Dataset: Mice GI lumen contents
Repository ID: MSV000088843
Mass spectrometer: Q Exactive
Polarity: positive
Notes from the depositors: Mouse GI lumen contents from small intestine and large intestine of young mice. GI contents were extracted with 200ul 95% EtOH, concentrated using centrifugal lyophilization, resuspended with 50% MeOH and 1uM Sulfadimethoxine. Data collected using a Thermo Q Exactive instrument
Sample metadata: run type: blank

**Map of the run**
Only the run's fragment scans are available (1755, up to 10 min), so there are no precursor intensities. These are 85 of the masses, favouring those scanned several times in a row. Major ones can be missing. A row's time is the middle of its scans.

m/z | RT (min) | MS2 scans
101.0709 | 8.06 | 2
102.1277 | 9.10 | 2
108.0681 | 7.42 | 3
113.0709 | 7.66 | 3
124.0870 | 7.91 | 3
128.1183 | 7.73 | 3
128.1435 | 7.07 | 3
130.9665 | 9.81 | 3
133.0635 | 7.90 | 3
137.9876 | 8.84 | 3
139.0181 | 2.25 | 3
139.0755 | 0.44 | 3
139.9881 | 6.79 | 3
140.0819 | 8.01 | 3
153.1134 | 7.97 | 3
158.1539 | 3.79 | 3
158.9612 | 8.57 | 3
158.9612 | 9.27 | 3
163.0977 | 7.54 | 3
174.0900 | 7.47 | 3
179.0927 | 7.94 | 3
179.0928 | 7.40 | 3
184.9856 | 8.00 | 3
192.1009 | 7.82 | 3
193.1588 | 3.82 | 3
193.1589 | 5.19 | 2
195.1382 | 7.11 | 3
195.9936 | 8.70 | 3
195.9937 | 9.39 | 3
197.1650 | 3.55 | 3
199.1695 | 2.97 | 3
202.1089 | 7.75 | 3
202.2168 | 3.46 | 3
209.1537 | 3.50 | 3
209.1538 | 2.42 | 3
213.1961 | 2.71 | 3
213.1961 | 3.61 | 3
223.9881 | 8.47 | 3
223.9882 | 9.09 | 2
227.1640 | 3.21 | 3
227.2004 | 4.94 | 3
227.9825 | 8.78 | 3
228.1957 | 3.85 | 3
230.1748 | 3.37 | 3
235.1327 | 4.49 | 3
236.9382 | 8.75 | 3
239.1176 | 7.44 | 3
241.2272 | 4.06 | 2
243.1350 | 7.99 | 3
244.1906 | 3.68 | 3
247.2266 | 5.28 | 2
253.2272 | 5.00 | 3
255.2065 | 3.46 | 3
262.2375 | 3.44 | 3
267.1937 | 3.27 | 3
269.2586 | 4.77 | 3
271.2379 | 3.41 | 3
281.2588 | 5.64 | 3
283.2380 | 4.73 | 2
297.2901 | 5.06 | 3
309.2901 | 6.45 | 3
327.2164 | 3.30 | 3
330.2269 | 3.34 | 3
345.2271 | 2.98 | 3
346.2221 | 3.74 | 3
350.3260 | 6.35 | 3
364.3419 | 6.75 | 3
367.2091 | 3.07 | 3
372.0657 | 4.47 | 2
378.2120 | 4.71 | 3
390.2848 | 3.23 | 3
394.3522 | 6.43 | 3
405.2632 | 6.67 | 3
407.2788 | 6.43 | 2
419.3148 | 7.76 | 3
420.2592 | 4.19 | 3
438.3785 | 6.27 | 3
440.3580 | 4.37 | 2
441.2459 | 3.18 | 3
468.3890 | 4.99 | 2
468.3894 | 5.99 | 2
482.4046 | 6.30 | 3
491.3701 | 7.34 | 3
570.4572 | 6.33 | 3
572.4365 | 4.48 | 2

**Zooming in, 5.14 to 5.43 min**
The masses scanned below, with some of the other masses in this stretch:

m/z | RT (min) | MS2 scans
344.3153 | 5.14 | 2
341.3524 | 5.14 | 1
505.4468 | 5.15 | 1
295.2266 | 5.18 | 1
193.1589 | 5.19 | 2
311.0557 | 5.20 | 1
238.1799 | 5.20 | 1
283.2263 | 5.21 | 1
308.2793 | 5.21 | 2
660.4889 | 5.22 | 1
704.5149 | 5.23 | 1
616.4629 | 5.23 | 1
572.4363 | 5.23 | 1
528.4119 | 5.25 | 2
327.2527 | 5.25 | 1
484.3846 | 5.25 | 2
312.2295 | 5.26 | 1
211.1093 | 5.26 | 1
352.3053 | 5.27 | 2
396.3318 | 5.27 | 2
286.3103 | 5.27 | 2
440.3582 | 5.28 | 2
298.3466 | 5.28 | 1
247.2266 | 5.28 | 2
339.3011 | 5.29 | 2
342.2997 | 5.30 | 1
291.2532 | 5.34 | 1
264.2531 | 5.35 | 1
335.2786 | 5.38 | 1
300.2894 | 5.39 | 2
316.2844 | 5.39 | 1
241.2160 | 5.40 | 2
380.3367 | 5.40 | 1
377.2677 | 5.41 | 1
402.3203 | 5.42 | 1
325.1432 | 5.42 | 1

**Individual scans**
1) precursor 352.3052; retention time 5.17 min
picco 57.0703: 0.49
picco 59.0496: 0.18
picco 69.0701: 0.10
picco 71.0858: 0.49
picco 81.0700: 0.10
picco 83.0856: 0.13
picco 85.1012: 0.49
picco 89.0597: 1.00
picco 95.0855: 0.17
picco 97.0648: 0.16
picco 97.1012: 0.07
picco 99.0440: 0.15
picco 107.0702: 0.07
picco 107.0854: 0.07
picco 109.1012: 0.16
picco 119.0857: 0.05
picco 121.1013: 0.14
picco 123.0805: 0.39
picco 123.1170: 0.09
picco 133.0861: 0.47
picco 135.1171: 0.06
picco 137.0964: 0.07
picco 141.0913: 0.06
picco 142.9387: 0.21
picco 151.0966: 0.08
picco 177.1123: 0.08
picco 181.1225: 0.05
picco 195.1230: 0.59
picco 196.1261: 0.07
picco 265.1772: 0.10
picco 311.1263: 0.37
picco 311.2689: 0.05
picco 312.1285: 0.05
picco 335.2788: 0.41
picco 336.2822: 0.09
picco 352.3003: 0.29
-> Likely formula C18H38O5 ([M+NH4]+, ion C18H42NO5+). (p = 0.96). Likely class: Organooxygen compounds.
Fragment ions: 57.0703 C4H9+; 59.0496 C3H7O+; 69.0701 C5H9+; 71.0858 C5H11+; 81.0700 C6H9+; 83.0856 C6H11+; 85.1012 C6H13+; 95.0855 C7H11+; 97.0648 C6H9O+; 97.1012 C7H13+; 99.0440 C5H7O2+; 107.0702 C4H11O3+; 107.0854 C8H11+; 109.1012 C8H13+; 119.0857 C9H11+; 123.0805 C8H11O+; 135.1171 C10H15+; 137.0964 C9H13O+; 141.0913 C8H13O2+; 151.0966 C6H15O4+; 181.1225 C11H17O2+; 195.1230 C8H19O5+; 335.2788 C18H39O5+ (NH3 lost)
Chance of each structure for C18H38O5 [M+NH4]+: 2-[2-[2-(2-decoxyethoxy)ethoxy]ethoxy]ethanol, CCCCCCCCCCOCCOCCOCCOCCO 0.44; 2-[2-[2-[2-(8-methylnonoxy)ethoxy]ethoxy]ethoxy]ethanol, CC(C)CCCCCCCOCCOCCOCCOCCO 0.04; something else 0.52

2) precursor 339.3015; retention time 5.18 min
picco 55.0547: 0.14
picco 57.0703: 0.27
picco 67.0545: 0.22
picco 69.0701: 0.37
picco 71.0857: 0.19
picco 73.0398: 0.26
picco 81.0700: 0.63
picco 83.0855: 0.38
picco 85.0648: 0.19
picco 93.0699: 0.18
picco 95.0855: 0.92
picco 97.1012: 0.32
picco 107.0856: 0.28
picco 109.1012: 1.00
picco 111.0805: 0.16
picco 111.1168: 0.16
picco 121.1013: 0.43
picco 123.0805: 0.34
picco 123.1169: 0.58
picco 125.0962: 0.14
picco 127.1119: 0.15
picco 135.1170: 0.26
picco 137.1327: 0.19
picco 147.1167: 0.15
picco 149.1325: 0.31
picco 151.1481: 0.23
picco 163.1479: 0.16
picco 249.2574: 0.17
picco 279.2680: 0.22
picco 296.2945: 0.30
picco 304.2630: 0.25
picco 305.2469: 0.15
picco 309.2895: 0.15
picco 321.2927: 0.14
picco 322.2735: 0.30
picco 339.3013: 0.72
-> Best ion formula, uncertain: C20H39N2O2+. (p = 0.76).
Fragment ions: 55.0547 C4H7+; 57.0703 C4H9+; 67.0545 C5H7+; 69.0701 C5H9+; 71.0857 C5H11+; 73.0398 C2H5N2O+; 81.0700 C6H9+; 83.0855 C6H11+; 85.0648 C5H9O+; 93.0699 C7H9+; 95.0855 C7H11+; 97.1012 C7H13+; 107.0856 C8H11+; 109.1012 C8H13+; 111.0805 C7H11O+; 111.1168 C8H15+; 123.0805 C8H11O+; 125.0962 C8H13O+; 127.1119 C8H15O+; 135.1170 C10H15+; 137.1327 C10H17+; 147.1167 C11H15+; 149.1325 C11H17+; 151.1481 C11H19+; 163.1479 C12H19+; 249.2574 C18H33+ (C2H6N2O2 lost); 279.2680 C19H35O+ (CH4N2O lost); 296.2945 C19H38NO+ (HNCO lost); 304.2630 C20H34NO+ (H2O + NH3 lost); 309.2895 C19H37N2O+ (CH2O lost); 322.2735 C20H36NO2+ (NH3 lost); 339.3013 precursor

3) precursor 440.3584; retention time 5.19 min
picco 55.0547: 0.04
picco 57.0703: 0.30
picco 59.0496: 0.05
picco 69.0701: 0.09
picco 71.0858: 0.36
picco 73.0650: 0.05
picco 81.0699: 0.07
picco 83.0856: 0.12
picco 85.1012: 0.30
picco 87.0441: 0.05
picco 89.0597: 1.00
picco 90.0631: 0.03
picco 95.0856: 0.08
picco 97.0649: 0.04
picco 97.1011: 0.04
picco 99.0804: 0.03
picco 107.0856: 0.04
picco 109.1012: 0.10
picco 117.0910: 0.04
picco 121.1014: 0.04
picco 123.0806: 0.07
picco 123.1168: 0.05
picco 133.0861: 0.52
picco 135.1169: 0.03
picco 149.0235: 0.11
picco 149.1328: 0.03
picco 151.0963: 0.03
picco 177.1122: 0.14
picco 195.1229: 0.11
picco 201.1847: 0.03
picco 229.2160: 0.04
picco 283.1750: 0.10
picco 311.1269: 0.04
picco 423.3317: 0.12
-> Likely formula C22H46O7 ([M+NH4]+, ion C22H50NO7+). (p = 0.95). Likely class: Organooxygen compounds.
Fragment ions: 57.0703 C4H9+; 59.0496 C3H7O+; 69.0701 C5H9+; 71.0858 C5H11+; 73.0650 C4H9O+; 81.0699 C6H9+; 83.0856 C6H11+; 85.1012 C6H13+; 87.0441 C4H7O2+; 89.0597 C4H9O2+; 95.0856 C7H11+; 109.1012 C8H13+; 117.0910 C6H13O2+; 123.0806 C8H11O+; 133.0861 C6H13O3+; 177.1122 C8H17O4+; 195.1229 C8H19O5+; 283.1750 C12H27O7+; 423.3317 C22H47O7+ (NH3 lost)
Chance of each structure for C22H46O7 [M+NH4]+: CCCCCCCCCCOCCOCCOCCOCCOCCOCCO 0.43; CC(C)CCCCCCCOCCOCCOCCOCCOCCOCCO 0.04; something else 0.53

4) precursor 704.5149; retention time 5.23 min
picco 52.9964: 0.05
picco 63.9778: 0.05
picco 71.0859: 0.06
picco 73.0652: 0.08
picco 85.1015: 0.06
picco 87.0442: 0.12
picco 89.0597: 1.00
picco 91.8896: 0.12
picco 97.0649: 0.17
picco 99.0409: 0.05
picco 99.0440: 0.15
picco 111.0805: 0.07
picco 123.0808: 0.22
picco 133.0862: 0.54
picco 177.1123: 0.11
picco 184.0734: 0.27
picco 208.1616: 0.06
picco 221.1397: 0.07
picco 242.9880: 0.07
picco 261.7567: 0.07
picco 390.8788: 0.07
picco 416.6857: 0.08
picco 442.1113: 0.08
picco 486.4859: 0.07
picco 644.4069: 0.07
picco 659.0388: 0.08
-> Likely formula C34H70O13 ([M+NH4]+, ion C34H74NO13+). (p = 0.75).
Fragment ions: 71.0859 C5H11+; 73.0652 C4H9O+; 85.1015 C6H13+; 87.0442 C4H7O2+; 89.0597 C4H9O2+; 97.0649 C6H9O+; 99.0440 C5H7O2+; 111.0805 C7H11O+; 123.0808 C8H11O+; 133.0862 C6H13O3+; 177.1123 C8H17O4+

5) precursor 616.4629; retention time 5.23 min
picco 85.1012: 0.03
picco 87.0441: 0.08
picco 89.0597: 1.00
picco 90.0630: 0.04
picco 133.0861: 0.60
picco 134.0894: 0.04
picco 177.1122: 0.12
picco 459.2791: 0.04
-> [M+NH4]+ of C30H62O11; a weak lead is CCCCCCCCCCOCCOCCOCCOCCOCCOCCOCCOCCOCCOCCO or something close to it. (p = 0.60).
Fragment ions: 87.0441 C4H7O2+; 89.0597 C4H9O2+; 133.0861 C6H13O3+; 177.1122 C8H17O4+

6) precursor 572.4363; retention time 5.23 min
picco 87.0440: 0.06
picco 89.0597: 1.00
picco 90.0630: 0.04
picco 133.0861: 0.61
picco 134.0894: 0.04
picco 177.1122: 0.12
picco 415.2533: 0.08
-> Likely formula C28H58O10 ([M+NH4]+, ion C28H62NO10+). (p = 0.98).
Fragment ions: 87.0440 C4H7O2+; 89.0597 C4H9O2+; 133.0861 C6H13O3+; 177.1122 C8H17O4+; 415.2533 C18H39O10+
Chance of each structure for C28H58O10 [M+NH4]+: CCCCCCCCCCOCCOCCOCCOCCOCCOCCOCCOCCOCCO 0.13; CCCCCCC(CCC)OCCOCCOCCOCCOCCOCCOCCOCCOCCO 0.05; CCCCCCCCC(C)OCCOCCOCCOCCOCCOCCOCCOCCOCCO (in silico) 0.04; something else 0.78

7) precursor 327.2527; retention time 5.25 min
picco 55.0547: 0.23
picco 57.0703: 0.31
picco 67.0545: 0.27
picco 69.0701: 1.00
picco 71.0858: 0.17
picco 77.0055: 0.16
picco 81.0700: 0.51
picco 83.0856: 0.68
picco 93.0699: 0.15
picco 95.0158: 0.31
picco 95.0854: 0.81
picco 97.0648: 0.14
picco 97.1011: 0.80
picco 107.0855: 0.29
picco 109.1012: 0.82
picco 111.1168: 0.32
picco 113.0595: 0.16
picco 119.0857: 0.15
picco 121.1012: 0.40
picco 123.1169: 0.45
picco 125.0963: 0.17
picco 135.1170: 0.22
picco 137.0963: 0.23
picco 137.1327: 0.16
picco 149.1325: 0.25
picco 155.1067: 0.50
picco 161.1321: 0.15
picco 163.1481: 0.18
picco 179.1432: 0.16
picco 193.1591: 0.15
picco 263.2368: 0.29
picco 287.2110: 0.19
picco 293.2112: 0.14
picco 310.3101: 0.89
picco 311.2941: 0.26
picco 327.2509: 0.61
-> Precursor loses CH2O2 + H2O to 263.2368. Low-mass fragments fit 163.1481 C12H19+, 155.1067 C9H15O2+, 149.1325 C11H17+, 137.1327 C10H17+, 137.0963 C9H13O+, 135.1170 C10H15+, 125.0963 C8H13O+, 119.0857 C9H11+, 113.0595 C6H9O2+, 111.1168 C8H15+, 109.1012 C8H13+, 107.0855 C8H11+, 97.1011 C7H13+, 97.0648 C6H9O+, 95.0854 C7H11+, 93.0699 C7H9+, 83.0856 C6H11+, 81.0700 C6H9+, 71.0858 C5H11+, 69.0701 C5H9+, 67.0545 C5H7+, 57.0703 C4H9+, 55.0547 C4H7+.

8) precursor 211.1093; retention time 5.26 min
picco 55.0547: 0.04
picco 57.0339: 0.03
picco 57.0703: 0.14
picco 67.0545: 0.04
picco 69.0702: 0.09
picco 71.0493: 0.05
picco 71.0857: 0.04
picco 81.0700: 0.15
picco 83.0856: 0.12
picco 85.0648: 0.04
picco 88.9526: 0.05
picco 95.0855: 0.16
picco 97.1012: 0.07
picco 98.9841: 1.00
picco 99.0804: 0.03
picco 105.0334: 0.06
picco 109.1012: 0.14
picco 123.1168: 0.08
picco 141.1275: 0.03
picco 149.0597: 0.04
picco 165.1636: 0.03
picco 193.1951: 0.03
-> Best ion formula, uncertain: C8H20O4P+. (p = 0.73).
Fragment ions: 55.0547 C4H7+; 57.0703 C4H9+; 69.0702 C5H9+; 71.0493 C4H7O+; 71.0857 C5H11+; 81.0700 C6H9+; 83.0856 C6H11+; 95.0855 C7H11+; 97.1012 C7H13+; 98.9841 H4O4P+; 109.1012 C8H13+

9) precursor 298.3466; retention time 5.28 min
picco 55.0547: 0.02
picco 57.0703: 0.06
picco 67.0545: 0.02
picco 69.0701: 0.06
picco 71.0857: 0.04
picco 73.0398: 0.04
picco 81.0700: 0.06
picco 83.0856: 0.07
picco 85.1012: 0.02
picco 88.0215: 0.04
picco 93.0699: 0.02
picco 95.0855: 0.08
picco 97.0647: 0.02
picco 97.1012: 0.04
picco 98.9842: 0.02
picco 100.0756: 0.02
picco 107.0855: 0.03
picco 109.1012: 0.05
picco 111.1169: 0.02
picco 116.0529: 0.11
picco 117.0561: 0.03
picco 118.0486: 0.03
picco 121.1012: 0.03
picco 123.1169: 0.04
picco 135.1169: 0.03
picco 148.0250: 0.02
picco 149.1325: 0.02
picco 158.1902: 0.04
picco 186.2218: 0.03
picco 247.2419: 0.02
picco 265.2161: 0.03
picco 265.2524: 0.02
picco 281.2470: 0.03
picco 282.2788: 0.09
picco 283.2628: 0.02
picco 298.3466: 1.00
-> Best ion formula, uncertain: C20H44N+.

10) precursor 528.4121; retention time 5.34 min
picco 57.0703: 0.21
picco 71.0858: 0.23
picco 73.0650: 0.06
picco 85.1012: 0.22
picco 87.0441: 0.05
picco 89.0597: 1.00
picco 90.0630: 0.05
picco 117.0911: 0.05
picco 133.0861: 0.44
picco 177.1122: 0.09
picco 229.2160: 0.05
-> [M+NH4]+ of C26H54O9; probably CCCCCCCCCCOCCOCCOCCOCCOCCOCCOCCOCCO or a near isomer. (p = 0.71). Likely class: Organooxygen compounds.
Fragment ions: 57.0703 C4H9+; 71.0858 C5H11+; 73.0650 C4H9O+; 85.1012 C6H13+; 87.0441 C4H7O2+; 89.0597 C4H9O2+; 117.0911 C6H13O2+; 133.0861 C6H13O3+; 177.1122 C8H17O4+; 229.2160 C14H29O2+

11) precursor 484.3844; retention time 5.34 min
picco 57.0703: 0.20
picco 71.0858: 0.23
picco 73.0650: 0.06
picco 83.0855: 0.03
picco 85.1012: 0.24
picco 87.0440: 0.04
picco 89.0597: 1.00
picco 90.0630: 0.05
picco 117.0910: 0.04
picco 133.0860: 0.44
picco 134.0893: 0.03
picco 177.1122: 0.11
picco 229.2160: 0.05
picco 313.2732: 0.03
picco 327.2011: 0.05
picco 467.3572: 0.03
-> [M+NH4]+ of C24H50O8; a weak lead is CCCCCCCCCCOCCOCCOCCOCCOCCOCCOCCO or something close to it. (p = 0.68). Likely class: Organooxygen compounds.
Fragment ions: 57.0703 C4H9+; 71.0858 C5H11+; 73.0650 C4H9O+; 85.1012 C6H13+; 87.0440 C4H7O2+; 89.0597 C4H9O2+; 117.0910 C6H13O2+; 133.0860 C6H13O3+; 177.1122 C8H17O4+; 229.2160 C14H29O2+; 327.2011 C14H31O8+

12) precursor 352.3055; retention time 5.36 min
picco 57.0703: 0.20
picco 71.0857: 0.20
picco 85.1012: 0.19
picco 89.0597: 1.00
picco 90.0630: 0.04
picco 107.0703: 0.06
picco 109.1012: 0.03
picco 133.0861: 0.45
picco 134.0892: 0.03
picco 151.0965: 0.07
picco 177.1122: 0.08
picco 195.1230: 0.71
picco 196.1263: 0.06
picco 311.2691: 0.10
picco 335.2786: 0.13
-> Likely formula C18H38O5 ([M+NH4]+, ion C18H42NO5+). (p = 0.95). Likely class: Organooxygen compounds.
Fragment ions: 57.0703 C4H9+; 71.0857 C5H11+; 85.1012 C6H13+; 107.0703 C4H11O3+; 151.0965 C6H15O4+; 195.1230 C8H19O5+; 335.2786 C18H39O5+ (NH3 lost)
Chance of each structure for C18H38O5 [M+NH4]+: 2-[2-[2-(2-decoxyethoxy)ethoxy]ethoxy]ethanol, CCCCCCCCCCOCCOCCOCCOCCO 0.37; 2-[2-[2-[2-(8-methylnonoxy)ethoxy]ethoxy]ethoxy]ethanol, CC(C)CCCCCCCOCCOCCOCCOCCO 0.05; something else 0.58

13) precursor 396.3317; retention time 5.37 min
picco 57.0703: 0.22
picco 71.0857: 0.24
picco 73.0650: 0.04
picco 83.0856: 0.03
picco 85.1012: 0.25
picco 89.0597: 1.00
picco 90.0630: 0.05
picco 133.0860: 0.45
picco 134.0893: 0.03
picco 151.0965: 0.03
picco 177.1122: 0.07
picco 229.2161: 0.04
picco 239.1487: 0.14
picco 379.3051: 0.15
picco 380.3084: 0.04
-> [M+NH4]+ of C20H42O6; a weak lead is 2-[2-[2-[2-(2-decoxyethoxy)ethoxy]ethoxy]ethoxy]ethanol, CCCCCCCCCCOCCOCCOCCOCCOCCO or something close to it. (p = 0.53). Likely class: Organooxygen compounds.
Fragment ions: 57.0703 C4H9+; 71.0857 C5H11+; 73.0650 C4H9O+; 85.1012 C6H13+; 89.0597 C4H9O2+; 133.0860 C6H13O3+; 177.1122 C8H17O4+; 239.1487 C10H23O6+; 379.3051 C20H43O6+ (NH3 lost)

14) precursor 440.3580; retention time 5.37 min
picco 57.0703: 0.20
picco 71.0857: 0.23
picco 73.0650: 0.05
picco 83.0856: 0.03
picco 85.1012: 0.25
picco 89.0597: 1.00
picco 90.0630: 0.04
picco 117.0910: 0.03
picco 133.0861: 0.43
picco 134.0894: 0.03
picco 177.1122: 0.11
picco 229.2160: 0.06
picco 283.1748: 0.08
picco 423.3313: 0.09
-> [M+NH4]+ of C22H46O7; a weak lead is CCCCCCCCCCOCCOCCOCCOCCOCCOCCO or something close to it. (p = 0.64).
Fragment ions: 57.0703 C4H9+; 71.0857 C5H11+; 73.0650 C4H9O+; 85.1012 C6H13+; 89.0597 C4H9O2+; 133.0861 C6H13O3+; 177.1122 C8H17O4+; 229.2160 C14H29O2+; 283.1748 C12H27O7+; 423.3313 C22H47O7+ (NH3 lost)

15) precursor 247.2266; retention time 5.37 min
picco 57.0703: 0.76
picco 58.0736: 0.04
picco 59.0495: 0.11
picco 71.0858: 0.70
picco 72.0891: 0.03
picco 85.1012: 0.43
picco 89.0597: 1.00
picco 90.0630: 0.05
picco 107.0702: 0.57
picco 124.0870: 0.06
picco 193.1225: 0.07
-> [M+H]+ of C14H30O3; a weak lead is 2-(2-decoxyethoxy)ethanol, CCCCCCCCCCOCCOCCO or something close to it. (p = 0.69). Likely class: Organooxygen compounds.
Fragment ions: 57.0703 C4H9+; 59.0495 C3H7O+; 71.0858 C5H11+; 85.1012 C6H13+; 107.0702 C4H11O3+

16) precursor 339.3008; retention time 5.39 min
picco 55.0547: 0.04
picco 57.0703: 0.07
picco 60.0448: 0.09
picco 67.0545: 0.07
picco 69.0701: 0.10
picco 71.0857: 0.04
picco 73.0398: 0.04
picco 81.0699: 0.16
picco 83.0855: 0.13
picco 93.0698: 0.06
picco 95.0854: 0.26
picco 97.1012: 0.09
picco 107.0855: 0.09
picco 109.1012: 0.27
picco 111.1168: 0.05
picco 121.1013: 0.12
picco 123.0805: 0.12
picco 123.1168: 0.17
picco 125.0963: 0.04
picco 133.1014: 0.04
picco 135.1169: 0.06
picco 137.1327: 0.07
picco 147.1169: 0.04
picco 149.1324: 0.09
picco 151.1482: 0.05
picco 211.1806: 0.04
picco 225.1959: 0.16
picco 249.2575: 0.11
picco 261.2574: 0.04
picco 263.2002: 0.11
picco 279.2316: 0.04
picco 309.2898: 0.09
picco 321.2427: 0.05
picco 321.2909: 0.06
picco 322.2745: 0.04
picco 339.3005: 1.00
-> Best ion formula, uncertain: C20H39N2O2+. (p = 0.76).
Fragment ions: 55.0547 C4H7+; 57.0703 C4H9+; 60.0448 C2H6NO+; 67.0545 C5H7+; 69.0701 C5H9+; 71.0857 C5H11+; 73.0398 C2H5N2O+; 81.0699 C6H9+; 83.0855 C6H11+; 93.0698 C7H9+; 95.0854 C7H11+; 97.1012 C7H13+; 107.0855 C8H11+; 109.1012 C8H13+; 111.1168 C8H15+; 123.0805 C8H11O+; 125.0963 C8H13O+; 133.1014 C10H13+; 135.1169 C10H15+; 137.1327 C10H17+; 147.1169 C11H15+; 149.1324 C11H17+; 151.1482 C11H19+; 211.1806 C12H23N2O+; 225.1959 C13H25N2O+; 249.2575 C18H33+ (C2H6N2O2 lost); 261.2574 C19H33+ (CH6N2O2 lost); 279.2316 C18H31O2+ (C2H8N2 lost); 309.2898 C19H37N2O+ (CH2O lost); 321.2909 C20H37N2O+ (H2O lost); 322.2745 C20H36NO2+ (NH3 lost); 339.3005 precursor

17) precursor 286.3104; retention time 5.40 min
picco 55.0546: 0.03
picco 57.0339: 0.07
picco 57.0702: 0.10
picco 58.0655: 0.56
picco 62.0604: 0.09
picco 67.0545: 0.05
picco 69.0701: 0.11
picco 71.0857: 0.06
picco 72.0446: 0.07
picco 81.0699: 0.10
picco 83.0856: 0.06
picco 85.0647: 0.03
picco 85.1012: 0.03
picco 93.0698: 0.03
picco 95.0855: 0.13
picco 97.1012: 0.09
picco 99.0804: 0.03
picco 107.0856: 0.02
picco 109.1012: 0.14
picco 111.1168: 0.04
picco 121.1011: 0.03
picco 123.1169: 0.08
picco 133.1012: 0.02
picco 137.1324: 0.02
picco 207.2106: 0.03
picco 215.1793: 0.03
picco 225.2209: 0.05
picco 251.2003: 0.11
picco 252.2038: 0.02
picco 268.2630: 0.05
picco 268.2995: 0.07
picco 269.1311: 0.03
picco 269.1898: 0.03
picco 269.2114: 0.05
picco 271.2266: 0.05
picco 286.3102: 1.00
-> Composition C18H40NO+; not identified further. (p = 0.91).
Fragment ions: 55.0546 C4H7+; 57.0339 C3H5O+; 57.0702 C4H9+; 58.0655 C3H8N+; 62.0604 C2H8NO+; 67.0545 C5H7+; 69.0701 C5H9+; 71.0857 C5H11+; 81.0699 C6H9+; 83.0856 C6H11+; 85.0647 C5H9O+; 85.1012 C6H13+; 95.0855 C7H11+; 97.1012 C7H13+; 99.0804 C6H11O+; 109.1012 C8H13+; 111.1168 C8H15+; 268.2995 C18H38N+ (H2O lost); 286.3102 precursor

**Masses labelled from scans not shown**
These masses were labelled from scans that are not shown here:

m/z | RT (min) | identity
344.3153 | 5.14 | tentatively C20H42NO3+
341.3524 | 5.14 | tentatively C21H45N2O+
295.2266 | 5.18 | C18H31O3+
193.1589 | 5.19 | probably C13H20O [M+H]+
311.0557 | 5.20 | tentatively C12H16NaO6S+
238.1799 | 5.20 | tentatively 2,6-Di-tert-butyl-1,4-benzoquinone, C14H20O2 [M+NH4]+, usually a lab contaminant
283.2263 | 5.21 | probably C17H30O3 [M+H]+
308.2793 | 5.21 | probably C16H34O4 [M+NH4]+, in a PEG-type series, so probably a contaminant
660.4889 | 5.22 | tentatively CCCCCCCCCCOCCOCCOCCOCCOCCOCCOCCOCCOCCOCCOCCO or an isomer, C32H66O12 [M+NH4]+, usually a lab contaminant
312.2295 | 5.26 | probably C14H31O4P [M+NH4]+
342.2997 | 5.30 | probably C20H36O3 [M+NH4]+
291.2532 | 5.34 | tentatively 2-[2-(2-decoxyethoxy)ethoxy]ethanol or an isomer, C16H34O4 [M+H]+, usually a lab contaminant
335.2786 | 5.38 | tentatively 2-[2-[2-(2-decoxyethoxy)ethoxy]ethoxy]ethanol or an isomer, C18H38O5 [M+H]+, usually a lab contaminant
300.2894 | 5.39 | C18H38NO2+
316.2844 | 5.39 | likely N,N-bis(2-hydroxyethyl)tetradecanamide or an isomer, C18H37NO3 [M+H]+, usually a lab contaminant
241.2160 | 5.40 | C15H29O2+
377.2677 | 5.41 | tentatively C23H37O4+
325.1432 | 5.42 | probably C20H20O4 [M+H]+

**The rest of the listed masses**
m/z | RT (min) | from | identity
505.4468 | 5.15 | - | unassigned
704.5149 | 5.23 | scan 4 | probably C34H70O13 [M+NH4]+, in a PEG-type series, so probably a contaminant
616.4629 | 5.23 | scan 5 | tentatively CCCCCCCCCCOCCOCCOCCOCCOCCOCCOCCOCCOCCOCCO or an isomer, C30H62O11 [M+NH4]+, usually a lab contaminant
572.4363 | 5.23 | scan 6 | probably C28H58O10 [M+NH4]+, in a PEG-type series, so probably a contaminant
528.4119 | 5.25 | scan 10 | likely CCCCCCCCCCOCCOCCOCCOCCOCCOCCOCCOCCO or an isomer, C26H54O9 [M+NH4]+, usually a lab contaminant
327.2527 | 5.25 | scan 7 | unassigned
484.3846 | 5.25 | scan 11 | tentatively CCCCCCCCCCOCCOCCOCCOCCOCCOCCOCCO or an isomer, C24H50O8 [M+NH4]+, usually a lab contaminant
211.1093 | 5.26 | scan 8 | tentatively C8H20O4P+
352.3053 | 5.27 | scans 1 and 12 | probably C18H38O5 [M+NH4]+, in a PEG-type series, so probably a contaminant
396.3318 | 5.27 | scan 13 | tentatively 2-[2-[2-[2-(2-decoxyethoxy)ethoxy]ethoxy]ethoxy]ethanol or an isomer, C20H42O6 [M+NH4]+, usually a lab contaminant
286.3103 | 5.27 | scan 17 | C18H40NO+
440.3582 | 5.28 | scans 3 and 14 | tentatively CCCCCCCCCCOCCOCCOCCOCCOCCOCCO or an isomer, C22H46O7 [M+NH4]+, usually a lab contaminant
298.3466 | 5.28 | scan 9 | tentatively C20H44N+
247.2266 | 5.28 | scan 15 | tentatively 2-(2-decoxyethoxy)ethanol or an isomer, C14H30O3 [M+H]+, usually a lab contaminant
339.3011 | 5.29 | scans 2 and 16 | tentatively C20H39N2O2+
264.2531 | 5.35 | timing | probably [M+NH4]+ of the molecule that gives 247.2266 (tentatively 2-(2-decoxyethoxy)ethanol or an isomer), usually a lab contaminant
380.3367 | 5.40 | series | likely a PEG-type polymer or detergent, one of a series 44.026 Da apart in neutral mass
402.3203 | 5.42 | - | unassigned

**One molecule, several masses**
- At 5.28 min, 2 masses probably come from one molecule, tentatively 2-(2-decoxyethoxy)ethanol or an isomer (C14H30O3), usually a lab contaminant: 247.2266 [M+H]+ and 264.2531 [M+NH4]+.